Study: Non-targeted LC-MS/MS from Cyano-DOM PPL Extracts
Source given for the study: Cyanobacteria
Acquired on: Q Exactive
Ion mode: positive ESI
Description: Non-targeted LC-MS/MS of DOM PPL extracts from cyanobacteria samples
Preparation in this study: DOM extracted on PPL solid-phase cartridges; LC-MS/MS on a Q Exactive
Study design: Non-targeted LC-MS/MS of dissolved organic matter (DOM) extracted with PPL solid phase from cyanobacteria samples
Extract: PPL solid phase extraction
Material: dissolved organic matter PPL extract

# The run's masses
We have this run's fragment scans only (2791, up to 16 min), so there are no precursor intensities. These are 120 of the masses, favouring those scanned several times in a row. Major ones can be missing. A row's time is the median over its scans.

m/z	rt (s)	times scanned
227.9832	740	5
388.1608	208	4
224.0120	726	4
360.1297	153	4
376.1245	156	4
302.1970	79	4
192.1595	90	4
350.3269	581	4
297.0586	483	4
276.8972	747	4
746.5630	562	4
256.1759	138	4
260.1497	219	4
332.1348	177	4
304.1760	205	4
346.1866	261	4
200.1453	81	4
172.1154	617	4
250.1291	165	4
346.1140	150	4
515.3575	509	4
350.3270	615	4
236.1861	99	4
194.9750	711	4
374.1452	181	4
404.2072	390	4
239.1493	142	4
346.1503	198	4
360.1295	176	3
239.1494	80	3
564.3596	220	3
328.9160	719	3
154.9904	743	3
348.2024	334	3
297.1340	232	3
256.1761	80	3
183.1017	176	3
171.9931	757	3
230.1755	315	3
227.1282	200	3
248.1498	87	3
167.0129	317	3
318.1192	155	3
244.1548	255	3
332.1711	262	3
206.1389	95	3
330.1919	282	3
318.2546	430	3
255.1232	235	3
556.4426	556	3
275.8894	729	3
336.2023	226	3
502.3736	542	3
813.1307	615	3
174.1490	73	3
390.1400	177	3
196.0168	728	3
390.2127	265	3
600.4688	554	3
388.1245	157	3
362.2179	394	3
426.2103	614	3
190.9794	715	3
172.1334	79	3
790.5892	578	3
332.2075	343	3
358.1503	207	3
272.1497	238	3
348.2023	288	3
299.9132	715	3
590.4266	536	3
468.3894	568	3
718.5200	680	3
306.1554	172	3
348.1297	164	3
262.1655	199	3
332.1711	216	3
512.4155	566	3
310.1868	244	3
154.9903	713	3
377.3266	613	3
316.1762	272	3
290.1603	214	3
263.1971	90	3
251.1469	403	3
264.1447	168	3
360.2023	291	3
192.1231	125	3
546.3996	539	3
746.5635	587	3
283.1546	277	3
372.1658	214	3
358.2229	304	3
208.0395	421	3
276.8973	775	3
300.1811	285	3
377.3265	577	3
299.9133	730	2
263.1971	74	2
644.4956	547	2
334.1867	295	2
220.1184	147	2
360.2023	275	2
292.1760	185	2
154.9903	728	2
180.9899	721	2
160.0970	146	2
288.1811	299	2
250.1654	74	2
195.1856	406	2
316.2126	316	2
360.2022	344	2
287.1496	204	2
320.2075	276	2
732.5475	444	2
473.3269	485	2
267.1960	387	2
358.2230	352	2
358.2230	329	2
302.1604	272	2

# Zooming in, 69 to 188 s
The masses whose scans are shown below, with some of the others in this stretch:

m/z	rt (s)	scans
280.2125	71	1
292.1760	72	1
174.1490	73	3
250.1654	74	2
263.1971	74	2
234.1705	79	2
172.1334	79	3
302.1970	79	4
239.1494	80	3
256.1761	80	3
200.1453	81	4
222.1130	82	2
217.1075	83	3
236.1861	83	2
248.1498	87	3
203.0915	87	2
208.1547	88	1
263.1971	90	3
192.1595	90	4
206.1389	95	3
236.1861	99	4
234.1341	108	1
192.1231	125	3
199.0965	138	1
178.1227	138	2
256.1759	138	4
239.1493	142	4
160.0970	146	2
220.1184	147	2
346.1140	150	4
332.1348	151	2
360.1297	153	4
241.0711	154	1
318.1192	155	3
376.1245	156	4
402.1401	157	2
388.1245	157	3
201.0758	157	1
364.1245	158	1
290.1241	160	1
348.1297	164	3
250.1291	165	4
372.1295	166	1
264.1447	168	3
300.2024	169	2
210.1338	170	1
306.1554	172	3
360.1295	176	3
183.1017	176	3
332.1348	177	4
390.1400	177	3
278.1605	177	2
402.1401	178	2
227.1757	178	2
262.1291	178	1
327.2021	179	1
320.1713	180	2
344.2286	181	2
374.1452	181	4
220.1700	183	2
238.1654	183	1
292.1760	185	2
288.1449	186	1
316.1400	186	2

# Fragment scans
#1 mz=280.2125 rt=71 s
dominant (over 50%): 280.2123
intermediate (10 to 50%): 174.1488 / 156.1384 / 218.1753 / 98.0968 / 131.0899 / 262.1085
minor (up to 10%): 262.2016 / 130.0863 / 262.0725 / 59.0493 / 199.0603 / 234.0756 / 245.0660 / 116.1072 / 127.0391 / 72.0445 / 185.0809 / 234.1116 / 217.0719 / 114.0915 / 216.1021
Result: Tentative composition C13H30NO5+. The call may need more than this one scan. Estimated probability 0.54.
Peaks:
59.0493: C3H7O+
72.0445: C3H6NO+
98.0968: C6H12N+
114.0915: C6H12NO+
116.1072: C6H14NO+ (loss of C7H16O4)
127.0391: C6H7O3+
130.0863: C6H12NO2+
174.1488: C9H20NO2+ (loss of C4H10O3)
218.1753: C11H24NO3+ (loss of C2H6O2)
262.2016: C13H28NO4+ (loss of H2O)
280.2123: C13H30NO5+ precursor

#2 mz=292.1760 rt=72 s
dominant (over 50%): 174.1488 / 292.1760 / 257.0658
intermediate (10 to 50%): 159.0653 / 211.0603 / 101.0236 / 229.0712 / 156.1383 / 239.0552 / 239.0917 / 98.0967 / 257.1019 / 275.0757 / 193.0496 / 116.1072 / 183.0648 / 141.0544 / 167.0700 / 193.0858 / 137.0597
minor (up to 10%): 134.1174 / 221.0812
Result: C13H26NO6+; most likely C13H25NO6 as [M+H]+. No structure assigned. Estimated probability 0.88.
Peaks:
98.0967: C6H12N+ (loss of C7H14O6)
101.0236: C4H5O3+ (loss of C9H21NO3)
116.1072: C6H14NO+ (loss of C7H12O5)
134.1174: C6H16NO2+ (loss of C7H10O4)
137.0597: C8H9O2+
141.0544: C7H9O3+
156.1383: C9H18NO+ (loss of C4H8O5)
159.0653: C7H11O4+ (loss of C6H15NO2)
174.1488: C9H20NO2+ (loss of C4H6O4)
193.0858: C11H13O3+
292.1760: C13H26NO6+ precursor

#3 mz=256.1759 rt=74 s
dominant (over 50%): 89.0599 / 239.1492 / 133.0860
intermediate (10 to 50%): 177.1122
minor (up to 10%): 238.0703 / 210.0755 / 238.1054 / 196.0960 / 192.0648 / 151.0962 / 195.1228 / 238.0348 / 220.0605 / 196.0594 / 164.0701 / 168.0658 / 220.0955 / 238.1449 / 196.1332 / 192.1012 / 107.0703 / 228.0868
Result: [M+NH4]+ of C10H22O6, probably pentaethylene glycol, OCCOCCOCCOCCOCCO. Estimated probability 0.89.
Ranked candidates for C10H22O6 [M+NH4]+:
pentaethylene glycol, OCCOCCOCCOCCOCCO 0.89
none of these 0.11
Peaks:
89.0599: C4H9O2+
133.0860: C6H13O3+
151.0962: C6H15O4+ (loss of C4H11NO2)
177.1122: C8H17O4+
195.1228: C8H19O5+ (loss of C2H7NO)
239.1492: C10H23O6+ (loss of NH3)

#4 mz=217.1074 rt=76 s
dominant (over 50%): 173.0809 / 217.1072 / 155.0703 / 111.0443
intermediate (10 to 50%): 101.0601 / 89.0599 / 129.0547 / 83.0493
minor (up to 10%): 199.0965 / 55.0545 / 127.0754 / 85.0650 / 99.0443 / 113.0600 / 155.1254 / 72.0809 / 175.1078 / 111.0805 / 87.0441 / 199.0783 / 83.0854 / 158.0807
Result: The ion is C10H17O5+. Estimated probability 0.99.
Peaks:
55.0545: C4H7+ (loss of C6H10O5)
83.0493: C5H7O+ (loss of C5H10O4)
85.0650: C5H9O+ (loss of C5H8O4)
89.0599: C4H9O2+ (loss of C6H8O3)
101.0601: C5H9O2+ (loss of C5H8O3)
111.0443: C6H7O2+ (loss of C4H10O3)
127.0754: C7H11O2+ (loss of C3H6O3)
129.0547: C6H9O3+ (loss of C4H8O2)
155.0703: C8H11O3+ (loss of C2H6O2)
173.0809: C8H13O4+ (loss of C2H4O)
199.0965: C10H15O4+ (loss of H2O)
217.1072: C10H17O5+ precursor

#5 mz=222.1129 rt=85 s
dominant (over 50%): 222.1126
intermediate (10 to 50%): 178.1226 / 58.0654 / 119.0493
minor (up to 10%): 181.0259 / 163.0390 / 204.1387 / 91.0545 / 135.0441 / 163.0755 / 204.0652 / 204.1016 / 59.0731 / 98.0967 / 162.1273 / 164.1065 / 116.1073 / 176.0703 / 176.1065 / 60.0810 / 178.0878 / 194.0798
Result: The ion is C12H16NO3+. Estimated probability 1.00.
Peaks:
58.0654: C3H8N+ (loss of C9H8O3)
60.0810: C3H10N+ (loss of C9H6O3)
91.0545: C7H7+ (loss of C5H9NO3)
98.0967: C6H12N+ (loss of C6H4O3)
119.0493: C8H7O+ (loss of C4H9NO2)
135.0441: C8H7O2+ (loss of C4H9NO)
163.0390: C9H7O3+ (loss of C3H9N)
163.0755: C10H11O2+ (loss of C2H5NO)
164.1065: C10H14NO+ (loss of C2H2O2)
176.0703: C10H10NO2+ (loss of C2H6O)
176.1065: C11H14NO+ (loss of CH2O2)
178.1226: C11H16NO+ (loss of CO2)
204.1016: C12H14NO2+ (loss of H2O)
222.1126: C12H16NO3+ precursor

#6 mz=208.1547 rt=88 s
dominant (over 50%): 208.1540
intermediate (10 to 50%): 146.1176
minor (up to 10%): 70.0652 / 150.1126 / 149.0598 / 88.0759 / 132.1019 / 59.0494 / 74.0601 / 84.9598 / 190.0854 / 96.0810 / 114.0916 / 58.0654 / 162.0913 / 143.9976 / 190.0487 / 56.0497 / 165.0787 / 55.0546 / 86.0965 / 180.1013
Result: The ion is C9H22NO4+. Estimated probability 0.93.
Peaks:
58.0654: C3H8N+ (loss of C6H14O4)
59.0494: C3H7O+ (loss of C6H15NO3)
70.0652: C4H8N+
74.0601: C3H8NO+ (loss of C6H14O3)
88.0759: C4H10NO+ (loss of C5H12O3)
96.0810: C6H10N+
114.0916: C6H12NO+
132.1019: C6H14NO2+ (loss of C3H8O2)
146.1176: C7H16NO2+ (loss of C2H6O2)
150.1126: C6H16NO3+ (loss of C3H6O)
208.1540: C9H22NO4+ precursor

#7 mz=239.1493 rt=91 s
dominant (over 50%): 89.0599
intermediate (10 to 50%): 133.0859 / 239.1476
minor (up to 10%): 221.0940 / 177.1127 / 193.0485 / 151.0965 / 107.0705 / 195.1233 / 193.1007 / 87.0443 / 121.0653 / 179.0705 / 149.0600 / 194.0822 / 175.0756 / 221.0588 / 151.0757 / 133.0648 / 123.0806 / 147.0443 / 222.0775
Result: This mass peaks at the same time as that of scan 3, and together they fit one molecule, C10H22O6, as [M+NH4]+ there and [M+H]+ here. [M+H]+ of C10H22O6, probably pentaethylene glycol, OCCOCCOCCOCCOCCO. Estimated probability 0.88.
Ranked candidates for C10H22O6 [M+H]+:
pentaethylene glycol, OCCOCCOCCOCCOCCO 0.88
none of these 0.12
Peaks:
89.0599: C4H9O2+ (loss of C6H14O4)
133.0859: C6H13O3+ (loss of C4H10O3)
177.1127: C8H17O4+ (loss of C2H6O2)
239.1476: C10H23O6+ precursor

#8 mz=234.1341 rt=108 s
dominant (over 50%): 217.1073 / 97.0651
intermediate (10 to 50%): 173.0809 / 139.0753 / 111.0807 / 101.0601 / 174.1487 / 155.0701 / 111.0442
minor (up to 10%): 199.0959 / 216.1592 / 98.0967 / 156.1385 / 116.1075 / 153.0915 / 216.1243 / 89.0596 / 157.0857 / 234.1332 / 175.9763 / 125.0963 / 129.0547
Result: The ion is C10H20NO5+. Estimated probability 1.00.
Peaks:
89.0596: C4H9O2+ (loss of C6H11NO3)
97.0651: C6H9O+ (loss of C4H11NO4)
101.0601: C5H9O2+ (loss of C5H11NO3)
111.0442: C6H7O2+
111.0807: C7H11O+ (loss of C3H9NO4)
125.0963: C8H13O+ (loss of C2H7NO4)
139.0753: C8H11O2+
153.0915: C9H13O2+
155.0701: C8H11O3+
156.1385: C9H18NO+ (loss of CH2O4)
157.0857: C8H13O3+ (loss of C2H7NO2)
173.0809: C8H13O4+ (loss of C2H7NO)
199.0959: C10H15O4+ (loss of H2O + NH3)
216.1243: C10H18NO4+ (loss of H2O)
217.1073: C10H17O5+ (loss of NH3)
234.1332: C10H20NO5+ precursor

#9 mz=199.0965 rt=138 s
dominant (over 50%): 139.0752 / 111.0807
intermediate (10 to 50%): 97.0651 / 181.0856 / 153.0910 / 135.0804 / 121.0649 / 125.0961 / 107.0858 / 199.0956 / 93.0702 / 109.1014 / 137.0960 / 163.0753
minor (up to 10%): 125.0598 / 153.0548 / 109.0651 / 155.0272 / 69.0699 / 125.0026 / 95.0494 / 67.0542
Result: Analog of Hydroxyphenyllactic acid (O=C(O)C(O)Cc1ccc(O)cc1); mass difference +16.0313, +CH4. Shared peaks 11, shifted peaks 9. Formula C10H14O4, [M+H]+. The formula is firmer than the structure.
Peaks:
67.0542: C5H7+ (loss of C5H8O4)
93.0702: C7H9+ (loss of C3H6O4)
95.0494: C6H7O+ (loss of C4H8O3)
97.0651: C6H9O+ (loss of C4H6O3)
107.0858: C8H11+ (loss of C2H4O4)
109.0651: C7H9O+ (loss of C3H6O3)
109.1014: C8H13+ (loss of C2H2O4)
111.0807: C7H11O+ (loss of C3H4O3)
121.0649: C8H9O+ (loss of C2H6O3)
125.0961: C8H13O+ (loss of C2H2O3)
135.0804: C9H11O+ (loss of CH2O2 + H2O)
137.0960: C9H13O+ (loss of CH2O3)
139.0752: C8H11O2+ (loss of C2H4O2)
153.0910: C9H13O2+ (loss of CH2O2)
163.0753: C10H11O2+ (loss of 2 H2O)
181.0856: C10H13O3+ (loss of H2O)
199.0956: C10H15O4+ precursor

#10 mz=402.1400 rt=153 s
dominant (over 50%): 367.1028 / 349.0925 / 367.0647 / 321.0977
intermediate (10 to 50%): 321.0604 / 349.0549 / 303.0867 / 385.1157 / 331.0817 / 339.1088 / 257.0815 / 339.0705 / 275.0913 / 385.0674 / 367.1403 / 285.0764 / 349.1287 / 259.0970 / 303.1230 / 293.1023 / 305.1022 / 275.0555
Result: C17H24NO10+; most likely C17H20O10 as [M+NH4]+. No structure assigned. Estimated probability 0.95.
Peaks:
257.0815: C15H13O4+
259.0970: C15H15O4+
275.0555: C14H11O6+
275.0913: C15H15O5+
285.0764: C16H13O5+
293.1023: C15H17O6+ (loss of C2H7NO4)
303.0867: C16H15O6+
305.1022: C16H17O6+
321.0604: C15H13O8+
321.0977: C16H17O7+
331.0817: C17H15O7+
339.0705: C15H15O9+
339.1088: C16H19O8+ (loss of CH5NO2)
349.0925: C17H17O8+ (loss of 2 H2O + NH3)
367.1028: C17H19O9+ (loss of H2O + NH3)
385.1157: C17H21O10+ (loss of NH3)

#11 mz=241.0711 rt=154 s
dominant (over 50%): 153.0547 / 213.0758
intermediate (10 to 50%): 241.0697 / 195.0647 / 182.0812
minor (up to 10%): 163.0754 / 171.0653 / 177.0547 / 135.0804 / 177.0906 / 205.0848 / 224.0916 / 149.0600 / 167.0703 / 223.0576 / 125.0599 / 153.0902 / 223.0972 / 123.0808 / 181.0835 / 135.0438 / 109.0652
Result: C11H13O6+; most likely C11H12O6 as [M+H]+. No structure assigned. Estimated probability 0.85.
Peaks:
109.0652: C7H9O+ (loss of C4H4O5)
123.0808: C8H11O+ (loss of C3H2O5)
125.0599: C7H9O2+ (loss of C4H4O4)
135.0438: C8H7O2+ (loss of C3H6O4)
135.0804: C9H11O+ (loss of C2H2O5)
149.0600: C9H9O2+ (loss of C2H4O4)
153.0547: C8H9O3+ (loss of C3H4O3)
153.0902: C9H13O2+ (loss of C2O4)
163.0754: C10H11O2+ (loss of CH2O4)
167.0703: C9H11O3+ (loss of C2H2O3)
171.0653: C8H11O4+ (loss of C3H2O2)
177.0547: C10H9O3+ (loss of CH2O2 + H2O)
195.0647: C10H11O4+ (loss of CH2O2)
213.0758: C10H13O5+ (loss of CO)
241.0697: C11H13O6+ precursor

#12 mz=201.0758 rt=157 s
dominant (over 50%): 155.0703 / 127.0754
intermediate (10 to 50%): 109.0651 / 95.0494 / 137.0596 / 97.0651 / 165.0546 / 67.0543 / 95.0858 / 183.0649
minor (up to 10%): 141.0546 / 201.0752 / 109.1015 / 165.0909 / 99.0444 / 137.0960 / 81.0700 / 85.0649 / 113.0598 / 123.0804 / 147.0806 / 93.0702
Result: Level 3: related to the [M+H]+ ion of Hydroxyphenyllactic acid, O=C(O)C(O)Cc1ccc(O)cc1, with +H2O (+18.0106 Da). (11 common, 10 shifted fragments) That gives C9H13O5+. Treat the relationship as a lead only.
Peaks:
67.0543: C5H7+ (loss of C4H6O5)
81.0700: C6H9+ (loss of C3H4O5)
85.0649: C5H9O+ (loss of C4H4O4)
93.0702: C7H9+ (loss of C2H4O5)
95.0494: C6H7O+ (loss of C3H6O4)
95.0858: C7H11+ (loss of C2H2O5)
97.0651: C6H9O+ (loss of C3H4O4)
109.0651: C7H9O+ (loss of C2H4O4)
113.0598: C6H9O2+ (loss of C3H4O3)
123.0804: C8H11O+ (loss of CH2O4)
127.0754: C7H11O2+ (loss of C2H2O3)
137.0596: C8H9O2+ (loss of CH2O2 + H2O)
141.0546: C7H9O3+ (loss of C2H4O2)
155.0703: C8H11O3+ (loss of CH2O2)
165.0546: C9H9O3+ (loss of 2 H2O)
183.0649: C9H11O4+ (loss of H2O)
201.0752: C9H13O5+ precursor

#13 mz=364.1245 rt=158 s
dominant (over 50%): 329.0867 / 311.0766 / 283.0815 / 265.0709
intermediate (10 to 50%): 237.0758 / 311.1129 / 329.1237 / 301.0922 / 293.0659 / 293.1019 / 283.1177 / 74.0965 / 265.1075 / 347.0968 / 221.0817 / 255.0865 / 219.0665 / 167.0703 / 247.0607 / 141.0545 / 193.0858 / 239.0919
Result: The ion is C14H22NO10+. Estimated probability 0.97.
Peaks:
141.0545: C7H9O3+
167.0703: C9H11O3+ (loss of C5H11NO7)
193.0858: C11H13O3+ (loss of C3H9NO7)
219.0665: C12H11O4+
221.0817: C12H13O4+
237.0758: C12H13O5+
239.0919: C12H15O5+ (loss of C2H7NO5)
247.0607: C13H11O5+
255.0865: C12H15O6+ (loss of C2H7NO4)
265.0709: C13H13O6+
283.0815: C13H15O7+
293.0659: C14H13O7+
301.0922: C13H17O8+ (loss of CH5NO2)
311.0766: C14H15O8+ (loss of 2 H2O + NH3)
329.0867: C14H17O9+ (loss of H2O + NH3)
347.0968: C14H19O10+ (loss of NH3)

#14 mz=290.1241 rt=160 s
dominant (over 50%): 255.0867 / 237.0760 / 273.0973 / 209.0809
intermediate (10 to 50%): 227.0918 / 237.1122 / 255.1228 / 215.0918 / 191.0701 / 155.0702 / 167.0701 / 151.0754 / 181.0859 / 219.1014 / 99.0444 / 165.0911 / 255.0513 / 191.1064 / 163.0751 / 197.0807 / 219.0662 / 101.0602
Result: C12H20NO7+; most likely C12H16O7 as [M+NH4]+. No structure assigned. Estimated probability 0.97.
Peaks:
99.0444: C5H7O2+ (loss of C7H13NO5)
101.0602: C5H9O2+ (loss of C7H11NO5)
151.0754: C9H11O2+ (loss of C3H9NO5)
155.0702: C8H11O3+ (loss of C4H9NO4)
163.0751: C10H11O2+
165.0911: C10H13O2+ (loss of C2H7NO5)
167.0701: C9H11O3+ (loss of C3H9NO4)
181.0859: C10H13O3+ (loss of C2H7NO4)
191.0701: C11H11O3+
197.0807: C10H13O4+ (loss of C2H7NO3)
209.0809: C11H13O4+
215.0918: C10H15O5+ (loss of C2H5NO2)
219.0662: C12H11O4+
227.0918: C11H15O5+ (loss of CH5NO2)
237.0760: C12H13O5+ (loss of 2 H2O + NH3)
255.0867: C12H15O6+ (loss of H2O + NH3)
273.0973: C12H17O7+ (loss of NH3)

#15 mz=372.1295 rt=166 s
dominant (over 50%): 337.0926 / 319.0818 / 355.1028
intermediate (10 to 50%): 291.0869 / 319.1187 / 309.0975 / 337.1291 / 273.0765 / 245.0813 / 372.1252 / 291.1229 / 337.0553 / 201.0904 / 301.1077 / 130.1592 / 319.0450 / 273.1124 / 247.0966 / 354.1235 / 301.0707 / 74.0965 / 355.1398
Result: The ion is C16H22NO9+. Estimated probability 1.00.
Peaks:
201.0904: C13H13O2+ (loss of C3H9NO7)
245.0813: C14H13O4+
247.0966: C14H15O4+ (loss of C2H7NO5)
273.0765: C15H13O5+
291.0869: C15H15O6+
301.0707: C16H13O6+
309.0975: C15H17O7+ (loss of CH5NO2)
319.0818: C16H15O7+ (loss of 2 H2O + NH3)
337.0926: C16H17O8+ (loss of H2O + NH3)
355.1028: C16H19O9+ (loss of NH3)
372.1252: C16H22NO9+ precursor

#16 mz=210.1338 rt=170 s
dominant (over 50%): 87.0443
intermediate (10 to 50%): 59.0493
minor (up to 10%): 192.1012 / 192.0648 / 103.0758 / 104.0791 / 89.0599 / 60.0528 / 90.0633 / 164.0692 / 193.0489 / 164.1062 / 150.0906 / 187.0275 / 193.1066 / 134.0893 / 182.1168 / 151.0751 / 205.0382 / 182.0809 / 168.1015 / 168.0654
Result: C8H20NO5+; most likely C8H16O5 as [M+NH4]+. No structure assigned. Estimated probability 0.98.
Peaks:
59.0493: C3H7O+ (loss of C5H13NO4)
87.0443: C4H7O2+
89.0599: C4H9O2+ (loss of C4H11NO3)
103.0758: C5H11O2+ (loss of C3H9NO3)

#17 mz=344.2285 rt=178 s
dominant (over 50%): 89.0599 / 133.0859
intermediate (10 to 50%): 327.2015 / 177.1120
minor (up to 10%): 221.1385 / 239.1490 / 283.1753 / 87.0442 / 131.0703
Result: Best structure, with high confidence: heptaethylene glycol, OCCOCCOCCOCCOCCOCCOCCO (C14H30O8, [M+NH4]+). Estimated probability 0.96. Class: Organooxygen compounds.
Ranked candidates for C14H30O8 [M+NH4]+:
heptaethylene glycol, OCCOCCOCCOCCOCCOCCOCCO 0.96
none of these 0.04
Peaks:
89.0599: C4H9O2+
133.0859: C6H13O3+
177.1120: C8H17O4+
327.2015: C14H31O8+ (loss of NH3)

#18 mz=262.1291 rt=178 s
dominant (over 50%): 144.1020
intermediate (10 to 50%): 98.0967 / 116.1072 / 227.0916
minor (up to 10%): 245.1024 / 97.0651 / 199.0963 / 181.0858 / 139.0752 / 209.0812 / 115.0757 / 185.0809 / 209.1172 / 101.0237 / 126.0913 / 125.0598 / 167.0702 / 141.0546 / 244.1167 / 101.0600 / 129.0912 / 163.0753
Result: C11H20NO6+; most likely C11H19NO6 as [M+H]+. No structure assigned. Estimated probability 0.96. Class: Carboxylic acids and derivatives.
Peaks:
97.0651: C6H9O+ (loss of C5H11NO5)
98.0967: C6H12N+ (loss of C5H8O6)
115.0757: C6H11O2+ (loss of C5H9NO4)
116.1072: C6H14NO+ (loss of C5H6O5)
139.0752: C8H11O2+ (loss of C3H9NO4)
144.1020: C7H14NO2+ (loss of C4H6O4)
181.0858: C10H13O3+
199.0963: C10H15O4+ (loss of CH5NO2)
209.0812: C11H13O4+ (loss of 2 H2O + NH3)
227.0916: C11H15O5+ (loss of H2O + NH3)
245.1024: C11H17O6+ (loss of NH3)

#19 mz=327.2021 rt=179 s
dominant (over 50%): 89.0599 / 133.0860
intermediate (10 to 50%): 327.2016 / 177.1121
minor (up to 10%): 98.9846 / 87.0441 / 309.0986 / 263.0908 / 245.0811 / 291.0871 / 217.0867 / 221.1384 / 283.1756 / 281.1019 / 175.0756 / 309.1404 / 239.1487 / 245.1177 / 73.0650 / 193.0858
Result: Elutes with scan 17, and the two masses fit one molecule, C14H30O8, as [M+NH4]+ there and [M+H]+ here. Tentatively heptaethylene glycol, OCCOCCOCCOCCOCCOCCOCCO or a related isomer (C14H30O8, [M+H]+). Estimated probability 0.69.
Ranked candidates for C14H30O8 [M+H]+:
heptaethylene glycol, OCCOCCOCCOCCOCCOCCOCCO 0.14
none of these 0.86
Peaks:
89.0599: C4H9O2+
133.0860: C6H13O3+ (loss of C8H18O5)
177.1121: C8H17O4+ (loss of C6H14O4)
327.2016: C14H31O8+ precursor

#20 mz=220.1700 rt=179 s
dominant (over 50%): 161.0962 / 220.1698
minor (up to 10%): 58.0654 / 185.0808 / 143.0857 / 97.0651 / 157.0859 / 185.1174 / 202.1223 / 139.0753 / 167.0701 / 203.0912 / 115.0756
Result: The ion is C14H22NO+. Estimated probability 1.00.
Peaks:
58.0654: C3H8N+ (loss of C11H14O)
143.0857: C11H11+
161.0962: C11H13O+ (loss of C3H9N)
220.1698: C14H22NO+ precursor

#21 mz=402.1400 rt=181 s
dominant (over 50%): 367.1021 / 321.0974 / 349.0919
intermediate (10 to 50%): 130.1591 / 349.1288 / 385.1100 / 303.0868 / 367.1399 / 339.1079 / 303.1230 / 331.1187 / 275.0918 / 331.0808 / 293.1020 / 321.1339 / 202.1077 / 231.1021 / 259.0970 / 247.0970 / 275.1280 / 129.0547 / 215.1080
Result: The ion is C17H24NO10+. Estimated probability 0.99.
Peaks:
129.0547: C6H9O3+
202.1077: C9H16NO4+
215.1080: C14H15O2+ (loss of C3H9NO8)
231.1021: C14H15O3+ (loss of C3H9NO7)
247.0970: C14H15O4+ (loss of C3H9NO6)
259.0970: C15H15O4+
275.0918: C15H15O5+
275.1280: C16H19O4+ (loss of CH5NO6)
293.1020: C15H17O6+ (loss of C2H7NO4)
303.0868: C16H15O6+
321.0974: C16H17O7+
331.0808: C17H15O7+
339.1079: C16H19O8+ (loss of CH5NO2)
349.0919: C17H17O8+ (loss of 2 H2O + NH3)
367.1021: C17H19O9+ (loss of H2O + NH3)

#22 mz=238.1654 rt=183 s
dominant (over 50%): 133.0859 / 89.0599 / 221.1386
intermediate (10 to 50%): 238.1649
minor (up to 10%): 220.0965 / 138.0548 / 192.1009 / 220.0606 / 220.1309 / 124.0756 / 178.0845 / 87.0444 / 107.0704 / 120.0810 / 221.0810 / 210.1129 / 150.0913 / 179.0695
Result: The ion is C10H24NO5+. Estimated probability 1.00. Class: Organooxygen compounds.
Peaks:
89.0599: C4H9O2+ (loss of C6H15NO3)
133.0859: C6H13O3+ (loss of C4H11NO2)
221.1386: C10H21O5+ (loss of NH3)
238.1649: C10H24NO5+ precursor

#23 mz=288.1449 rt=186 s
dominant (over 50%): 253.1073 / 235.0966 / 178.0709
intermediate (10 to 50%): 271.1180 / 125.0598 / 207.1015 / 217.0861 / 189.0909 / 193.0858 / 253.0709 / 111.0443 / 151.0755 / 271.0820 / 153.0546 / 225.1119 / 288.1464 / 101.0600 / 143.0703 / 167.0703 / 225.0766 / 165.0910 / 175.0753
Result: The ion is C13H22NO6+. Estimated probability 1.00.
Peaks:
101.0600: C5H9O2+ (loss of C8H13NO4)
111.0443: C6H7O2+ (loss of C7H15NO4)
125.0598: C7H9O2+ (loss of C6H13NO4)
143.0703: C7H11O3+ (loss of C6H11NO3)
151.0755: C9H11O2+ (loss of C4H11NO4)
153.0546: C8H9O3+ (loss of C5H13NO3)
165.0910: C10H13O2+ (loss of C3H9NO4)
167.0703: C9H11O3+ (loss of C4H11NO3)
175.0753: C11H11O2+
178.0709: C6H12NO5+ (loss of C7H10O)
189.0909: C12H13O2+
193.0858: C11H13O3+
207.1015: C12H15O3+
217.0861: C13H13O3+
225.0766: C11H13O5+
225.1119: C12H17O4+ (loss of CH5NO2)
235.0966: C13H15O4+ (loss of 2 H2O + NH3)
253.1073: C13H17O5+ (loss of H2O + NH3)
271.1180: C13H19O6+ (loss of NH3)
288.1464: C13H22NO6+ precursor

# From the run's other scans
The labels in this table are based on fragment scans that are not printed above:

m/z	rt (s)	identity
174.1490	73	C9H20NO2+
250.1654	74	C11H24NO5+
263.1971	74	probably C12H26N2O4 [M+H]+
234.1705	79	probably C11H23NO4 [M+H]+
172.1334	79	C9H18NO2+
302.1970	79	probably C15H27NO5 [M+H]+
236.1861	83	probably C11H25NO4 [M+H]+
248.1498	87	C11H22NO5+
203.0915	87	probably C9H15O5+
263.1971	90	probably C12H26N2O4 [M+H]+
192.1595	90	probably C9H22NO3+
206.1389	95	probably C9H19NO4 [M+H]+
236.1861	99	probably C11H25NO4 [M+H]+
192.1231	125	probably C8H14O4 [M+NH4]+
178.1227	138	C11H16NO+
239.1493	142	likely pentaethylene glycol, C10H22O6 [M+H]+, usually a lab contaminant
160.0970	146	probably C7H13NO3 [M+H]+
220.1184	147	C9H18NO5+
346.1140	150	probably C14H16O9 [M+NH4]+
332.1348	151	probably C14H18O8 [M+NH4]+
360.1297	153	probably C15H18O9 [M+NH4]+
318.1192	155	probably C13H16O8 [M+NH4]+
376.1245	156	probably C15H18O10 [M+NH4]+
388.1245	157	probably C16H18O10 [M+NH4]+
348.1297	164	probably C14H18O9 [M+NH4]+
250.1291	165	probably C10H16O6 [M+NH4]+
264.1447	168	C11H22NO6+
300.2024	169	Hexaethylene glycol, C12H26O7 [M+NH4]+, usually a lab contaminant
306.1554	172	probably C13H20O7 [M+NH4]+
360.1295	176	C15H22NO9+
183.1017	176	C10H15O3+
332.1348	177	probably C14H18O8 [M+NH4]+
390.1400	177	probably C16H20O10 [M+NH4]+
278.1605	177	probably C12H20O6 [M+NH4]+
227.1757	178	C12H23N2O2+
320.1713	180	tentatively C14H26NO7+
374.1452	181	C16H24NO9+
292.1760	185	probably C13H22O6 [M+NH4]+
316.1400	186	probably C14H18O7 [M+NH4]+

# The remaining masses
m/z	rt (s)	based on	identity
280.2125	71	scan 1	tentatively C13H30NO5+
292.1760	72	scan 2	probably C13H25NO6 [M+H]+
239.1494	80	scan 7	likely pentaethylene glycol, C10H22O6 [M+H]+, usually a lab contaminant
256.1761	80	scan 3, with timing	probably [M+NH4]+ of the molecule that gives 239.1494 (likely pentaethylene glycol), usually a lab contaminant
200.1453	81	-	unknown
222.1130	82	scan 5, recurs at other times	C12H16NO3+ (perhaps background, or a peak's tail)
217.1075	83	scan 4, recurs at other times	C10H17O5+ (perhaps background, or a peak's tail)
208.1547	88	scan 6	C9H22NO4+
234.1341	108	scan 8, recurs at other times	C10H20NO5+ (perhaps background, or a peak's tail)
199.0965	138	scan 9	probably C10H14O4 [M+H]+
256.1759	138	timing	probably [M+NH4]+ of the molecule that gives 239.1493 (likely pentaethylene glycol), usually a lab contaminant
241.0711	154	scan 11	probably C11H12O6 [M+H]+
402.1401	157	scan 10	probably C17H20O10 [M+NH4]+
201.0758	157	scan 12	C9H13O5+
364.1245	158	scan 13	C14H22NO10+
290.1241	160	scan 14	probably C12H16O7 [M+NH4]+
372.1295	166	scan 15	C16H22NO9+
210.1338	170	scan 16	probably C8H16O5 [M+NH4]+
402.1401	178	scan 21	C17H24NO10+
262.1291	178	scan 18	probably C11H19NO6 [M+H]+
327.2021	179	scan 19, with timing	probably [M+H]+ of the molecule that gives 344.2286 (heptaethylene glycol), usually a lab contaminant
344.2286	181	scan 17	heptaethylene glycol, C14H30O8 [M+NH4]+, usually a lab contaminant
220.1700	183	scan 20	C14H22NO+
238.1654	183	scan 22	C10H24NO5+
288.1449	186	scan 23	C13H22NO6+

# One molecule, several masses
- At 80 s, 2 masses probably come from one molecule, likely pentaethylene glycol (C10H22O6), usually a lab contaminant: 239.1494 [M+H]+ and 256.1761 [M+NH4]+.
- At 142 s, 2 masses probably come from one molecule, likely pentaethylene glycol (C10H22O6), usually a lab contaminant: 239.1493 [M+H]+ and 256.1759 [M+NH4]+.
- At 181 s, 2 masses probably come from one molecule, heptaethylene glycol (C14H30O8), usually a lab contaminant: 344.2286 [M+NH4]+ and 327.2021 [M+H]+.